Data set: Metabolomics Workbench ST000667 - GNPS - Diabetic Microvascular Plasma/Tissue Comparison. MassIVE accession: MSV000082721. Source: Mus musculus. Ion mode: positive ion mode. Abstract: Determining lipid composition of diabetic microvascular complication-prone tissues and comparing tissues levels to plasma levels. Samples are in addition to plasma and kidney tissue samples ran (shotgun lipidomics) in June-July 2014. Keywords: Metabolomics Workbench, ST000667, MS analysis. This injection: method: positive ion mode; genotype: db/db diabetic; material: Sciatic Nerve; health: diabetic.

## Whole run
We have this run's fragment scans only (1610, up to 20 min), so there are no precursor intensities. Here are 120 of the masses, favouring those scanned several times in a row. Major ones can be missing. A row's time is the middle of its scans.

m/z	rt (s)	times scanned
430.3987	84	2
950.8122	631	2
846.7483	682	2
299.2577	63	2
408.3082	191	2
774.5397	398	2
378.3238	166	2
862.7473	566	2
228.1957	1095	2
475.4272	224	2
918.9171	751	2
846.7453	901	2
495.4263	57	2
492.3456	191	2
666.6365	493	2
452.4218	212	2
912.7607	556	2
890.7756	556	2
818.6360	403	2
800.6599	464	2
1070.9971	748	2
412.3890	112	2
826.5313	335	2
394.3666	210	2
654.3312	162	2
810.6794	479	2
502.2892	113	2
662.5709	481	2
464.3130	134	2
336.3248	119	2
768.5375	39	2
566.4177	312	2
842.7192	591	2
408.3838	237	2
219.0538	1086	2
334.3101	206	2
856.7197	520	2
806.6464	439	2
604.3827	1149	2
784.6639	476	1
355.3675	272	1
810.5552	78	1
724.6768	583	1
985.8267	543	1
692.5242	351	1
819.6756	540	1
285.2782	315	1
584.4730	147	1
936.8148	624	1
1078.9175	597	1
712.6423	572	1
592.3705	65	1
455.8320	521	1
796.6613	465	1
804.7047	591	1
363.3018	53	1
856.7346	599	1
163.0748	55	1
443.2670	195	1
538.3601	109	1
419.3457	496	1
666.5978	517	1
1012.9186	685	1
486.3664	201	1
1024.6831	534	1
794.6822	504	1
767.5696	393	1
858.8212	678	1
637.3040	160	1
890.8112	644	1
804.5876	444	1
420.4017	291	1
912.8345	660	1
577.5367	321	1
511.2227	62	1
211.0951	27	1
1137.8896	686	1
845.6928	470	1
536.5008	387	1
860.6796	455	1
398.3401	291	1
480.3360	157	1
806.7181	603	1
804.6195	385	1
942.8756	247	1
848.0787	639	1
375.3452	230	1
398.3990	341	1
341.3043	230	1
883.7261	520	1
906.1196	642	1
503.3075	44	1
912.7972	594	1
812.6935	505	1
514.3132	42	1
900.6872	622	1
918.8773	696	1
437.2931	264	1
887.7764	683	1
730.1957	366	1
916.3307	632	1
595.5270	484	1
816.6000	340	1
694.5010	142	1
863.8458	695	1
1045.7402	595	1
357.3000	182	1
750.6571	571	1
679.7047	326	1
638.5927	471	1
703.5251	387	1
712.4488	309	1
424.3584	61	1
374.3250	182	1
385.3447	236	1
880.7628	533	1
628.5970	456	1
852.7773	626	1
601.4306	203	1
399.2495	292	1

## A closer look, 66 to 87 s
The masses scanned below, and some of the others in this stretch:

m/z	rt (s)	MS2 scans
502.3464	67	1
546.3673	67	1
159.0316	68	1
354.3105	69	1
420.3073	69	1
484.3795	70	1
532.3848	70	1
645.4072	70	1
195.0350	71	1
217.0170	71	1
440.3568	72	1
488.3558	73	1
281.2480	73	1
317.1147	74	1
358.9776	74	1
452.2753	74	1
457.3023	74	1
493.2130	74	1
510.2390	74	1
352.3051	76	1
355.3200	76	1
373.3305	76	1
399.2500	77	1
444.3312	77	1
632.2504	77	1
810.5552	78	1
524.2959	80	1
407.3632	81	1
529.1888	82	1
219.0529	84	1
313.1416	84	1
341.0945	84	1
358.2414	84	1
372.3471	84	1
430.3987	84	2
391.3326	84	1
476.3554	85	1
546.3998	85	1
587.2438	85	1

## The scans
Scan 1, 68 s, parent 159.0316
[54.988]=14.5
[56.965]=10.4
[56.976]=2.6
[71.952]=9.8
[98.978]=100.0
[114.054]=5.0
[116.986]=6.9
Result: Reads as inorganic or metal-containing ion. Estimated probability 0.80.

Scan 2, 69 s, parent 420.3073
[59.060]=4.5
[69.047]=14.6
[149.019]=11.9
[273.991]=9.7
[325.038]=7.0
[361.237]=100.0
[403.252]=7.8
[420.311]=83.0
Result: Likely formula C23H43NO4 ([M+Na]+, ion C23H43NNaO4+). Estimated probability 0.84. Likely class: Fatty Acyls.
Peaks:
- 361.237 = C20H34NaO4+
- 420.311 = C23H43NNaO4+ precursor

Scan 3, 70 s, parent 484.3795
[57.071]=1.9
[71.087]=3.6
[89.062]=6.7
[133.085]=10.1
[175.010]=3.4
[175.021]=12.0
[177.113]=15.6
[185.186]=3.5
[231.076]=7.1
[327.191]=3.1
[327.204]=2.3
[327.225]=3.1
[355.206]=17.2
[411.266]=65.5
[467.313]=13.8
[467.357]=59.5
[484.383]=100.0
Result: Ion formula probably C24H54NO8+.

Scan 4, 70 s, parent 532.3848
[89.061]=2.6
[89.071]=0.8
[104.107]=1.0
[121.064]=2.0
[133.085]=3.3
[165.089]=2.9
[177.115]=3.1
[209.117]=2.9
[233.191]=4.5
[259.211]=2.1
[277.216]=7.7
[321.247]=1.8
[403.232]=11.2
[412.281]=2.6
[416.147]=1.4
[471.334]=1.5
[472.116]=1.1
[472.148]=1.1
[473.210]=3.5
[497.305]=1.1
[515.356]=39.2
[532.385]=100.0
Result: [M+NH4]+ of C28H50O8; best candidate, uncertain: CC(C)(C)CC(C)(C)c1ccc(OCCOCCOCCOCCOCCOCCOCCO)cc1. Estimated probability 0.66.
Possible structures for C28H50O8 [M+NH4]+ (probability):
- CC(C)(C)CC(C)(C)c1ccc(OCCOCCOCCOCCOCCOCCOCCO)cc1 (0.66)
- CCCCCC(C)(C)c1ccc(OCCOCCOCCOCCOCCOCCOCCO)cc1 (0.05)
- CCCCCCCCc1ccc(OCCOCCOCCOCCOCCOCCOCCO)cc1 (0.04)
- none of these (0.25)
Peaks:
- 121.064 = C8H9O+
- 209.117 = C12H17O3+
- 233.191 = C16H25O+
- 277.216 = C18H29O2+
- 403.232 = C20H35O8+
- 515.356 = C28H51O8+
- 532.385 = C28H54NO8+ precursor

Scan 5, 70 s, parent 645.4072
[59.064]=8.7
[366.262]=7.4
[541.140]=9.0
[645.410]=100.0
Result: Composition C36H57N2O8+; not identified further. This ion alone may not settle the call.

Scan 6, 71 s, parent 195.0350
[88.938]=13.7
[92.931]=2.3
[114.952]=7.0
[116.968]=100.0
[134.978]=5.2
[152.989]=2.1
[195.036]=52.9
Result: Reads as inorganic or metal-containing ion. Estimated probability 0.80.

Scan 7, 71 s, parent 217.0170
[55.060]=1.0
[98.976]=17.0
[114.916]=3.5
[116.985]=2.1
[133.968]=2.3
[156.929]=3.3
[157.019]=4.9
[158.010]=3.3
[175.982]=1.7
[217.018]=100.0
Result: Reads as metal adduct ion. Estimated probability 0.62.

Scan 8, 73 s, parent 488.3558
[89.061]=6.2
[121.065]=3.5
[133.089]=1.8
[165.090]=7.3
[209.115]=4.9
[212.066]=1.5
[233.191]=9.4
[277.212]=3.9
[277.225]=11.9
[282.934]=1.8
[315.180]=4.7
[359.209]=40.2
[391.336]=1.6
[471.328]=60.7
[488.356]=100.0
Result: Composition C26H50NO7+; not identified further.

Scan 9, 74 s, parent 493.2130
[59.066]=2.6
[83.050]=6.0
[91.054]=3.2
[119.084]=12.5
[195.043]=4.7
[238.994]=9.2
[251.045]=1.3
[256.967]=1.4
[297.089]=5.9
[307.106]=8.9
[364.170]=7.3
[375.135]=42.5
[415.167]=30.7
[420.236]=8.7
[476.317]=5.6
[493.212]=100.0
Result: Mass differences fit C6H6 to 415.167. Small ions: 83.050 C5H7O+. Formula: undetermined. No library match.

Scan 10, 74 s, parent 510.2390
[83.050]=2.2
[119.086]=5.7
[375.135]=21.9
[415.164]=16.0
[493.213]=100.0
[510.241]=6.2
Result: Mass differences fit NH3 to 493.213. Small ions: 119.086 C9H11+. Tentative formulas, best first: C28H36N3O4S+ 0.28; C31H32N3O4+ 0.09. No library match.

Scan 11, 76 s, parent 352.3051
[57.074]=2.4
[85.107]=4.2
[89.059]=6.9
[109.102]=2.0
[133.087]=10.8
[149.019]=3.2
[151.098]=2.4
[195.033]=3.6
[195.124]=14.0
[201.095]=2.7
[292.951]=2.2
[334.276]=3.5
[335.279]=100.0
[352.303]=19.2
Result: Likely formula C18H38O5 ([M+NH4]+, ion C18H42NO5+). Estimated probability 0.91. Likely class: Organooxygen compounds.
Possible structures for C18H38O5 [M+NH4]+ (probability):
- 2-[2-[2-(2-decoxyethoxy)ethoxy]ethoxy]ethanol, CCCCCCCCCCOCCOCCOCCOCCO (0.49)
- 2-[2-[2-[2-(8-methylnonoxy)ethoxy]ethoxy]ethoxy]ethanol, CC(C)CCCCCCCOCCOCCOCCOCCO (0.04)
- none of these (0.47)
Peaks:
- 195.124 = C8H19O5+
- 335.279 = C18H39O5+
- 352.303 = C18H42NO5+ precursor

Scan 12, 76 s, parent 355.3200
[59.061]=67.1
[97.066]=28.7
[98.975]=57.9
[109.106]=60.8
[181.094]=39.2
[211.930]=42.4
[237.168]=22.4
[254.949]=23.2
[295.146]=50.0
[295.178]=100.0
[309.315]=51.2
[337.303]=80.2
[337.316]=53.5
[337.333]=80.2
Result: Ion formula probably C22H43O3+. This ion alone may not settle the call.

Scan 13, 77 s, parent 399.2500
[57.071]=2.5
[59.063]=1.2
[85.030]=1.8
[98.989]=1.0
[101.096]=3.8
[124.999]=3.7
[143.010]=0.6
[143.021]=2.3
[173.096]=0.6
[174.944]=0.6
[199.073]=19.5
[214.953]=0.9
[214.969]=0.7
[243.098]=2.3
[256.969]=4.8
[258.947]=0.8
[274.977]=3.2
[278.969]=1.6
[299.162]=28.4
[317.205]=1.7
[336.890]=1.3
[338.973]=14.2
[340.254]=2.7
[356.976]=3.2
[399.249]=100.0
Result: Tri(butoxyethyl)phosphate, CCCCOCCOP(=O)(OCCOCCCC)OCCOCCCC or a close isomer (C18H39O7P, [M+H]+). Estimated probability 0.93. Likely class: Organic phosphoric acids and derivatives.
Possible structures for C18H39O7P [M+H]+ (probability):
- Tri(butoxyethyl)phosphate, CCCCOCCOP(=O)(OCCOCCCC)OCCOCCCC (0.47)
- none of these (0.53)
Peaks:
- 57.071 = C4H9+
- 85.030 = C4H5O2+
- 101.096 = C6H13O+
- 124.999 = C2H6O4P+
- 199.073 = C6H16O5P+
- 243.098 = C8H20O6P+
- 299.162 = C12H28O6P+
- 399.249 = C18H40O7P+ precursor

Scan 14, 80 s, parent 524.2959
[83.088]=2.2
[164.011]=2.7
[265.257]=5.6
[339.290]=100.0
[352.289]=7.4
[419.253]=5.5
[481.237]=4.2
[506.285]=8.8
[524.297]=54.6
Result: Composition C24H47NO9P+; not identified further. Estimated probability 1.00. Likely class: Glycerophospholipids.
Peaks:
- 339.290 = C21H39O3+
- 524.297 = C24H47NO9P+ precursor

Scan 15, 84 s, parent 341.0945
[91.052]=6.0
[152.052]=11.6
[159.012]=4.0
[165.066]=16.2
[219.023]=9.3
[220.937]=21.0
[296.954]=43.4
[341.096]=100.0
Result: Ion formula probably C19H18O4P+. This scan alone may not settle the call.

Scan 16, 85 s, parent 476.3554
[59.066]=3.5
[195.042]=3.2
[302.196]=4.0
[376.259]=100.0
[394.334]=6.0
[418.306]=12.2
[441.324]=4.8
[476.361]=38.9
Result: Ion formula probably C23H51NNaO7+. This ion alone may not settle the call. Estimated probability 0.83.

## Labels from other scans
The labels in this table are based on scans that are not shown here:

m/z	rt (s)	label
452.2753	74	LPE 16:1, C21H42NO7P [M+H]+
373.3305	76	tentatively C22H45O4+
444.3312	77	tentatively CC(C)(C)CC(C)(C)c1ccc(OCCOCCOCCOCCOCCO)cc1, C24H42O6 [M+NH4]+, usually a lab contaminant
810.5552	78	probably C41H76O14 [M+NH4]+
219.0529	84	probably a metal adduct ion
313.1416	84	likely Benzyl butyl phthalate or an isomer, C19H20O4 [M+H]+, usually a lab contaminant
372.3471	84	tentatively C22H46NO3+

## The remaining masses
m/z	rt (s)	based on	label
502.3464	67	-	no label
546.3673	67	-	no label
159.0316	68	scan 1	probably an inorganic or metal-containing ion
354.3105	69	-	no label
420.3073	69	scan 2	probably C23H43NO4 [M+Na]+
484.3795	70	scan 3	tentatively C24H54NO8+
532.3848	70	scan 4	tentatively CC(C)(C)CC(C)(C)c1ccc(OCCOCCOCCOCCOCCOCCOCCO)cc1, C28H50O8 [M+NH4]+, usually a lab contaminant
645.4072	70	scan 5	probably C36H57N2O8+
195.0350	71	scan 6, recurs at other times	probably an inorganic or metal-containing ion (perhaps background, or a peak's tail)
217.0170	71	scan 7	probably a metal adduct ion
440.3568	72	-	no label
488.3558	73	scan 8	probably C26H50NO7+
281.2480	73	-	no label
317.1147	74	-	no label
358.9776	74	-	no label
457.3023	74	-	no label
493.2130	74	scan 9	no label
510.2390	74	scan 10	no label
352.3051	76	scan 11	probably C18H38O5 [M+NH4]+
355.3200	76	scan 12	tentatively C22H43O3+
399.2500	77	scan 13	Tri(butoxyethyl)phosphate or an isomer, C18H39O7P [M+H]+, usually a lab contaminant
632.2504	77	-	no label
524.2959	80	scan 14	C24H47NO9P+
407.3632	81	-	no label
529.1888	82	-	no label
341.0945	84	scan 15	tentatively C19H18O4P+
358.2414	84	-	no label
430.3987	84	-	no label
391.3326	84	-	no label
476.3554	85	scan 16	tentatively C23H51NNaO7+
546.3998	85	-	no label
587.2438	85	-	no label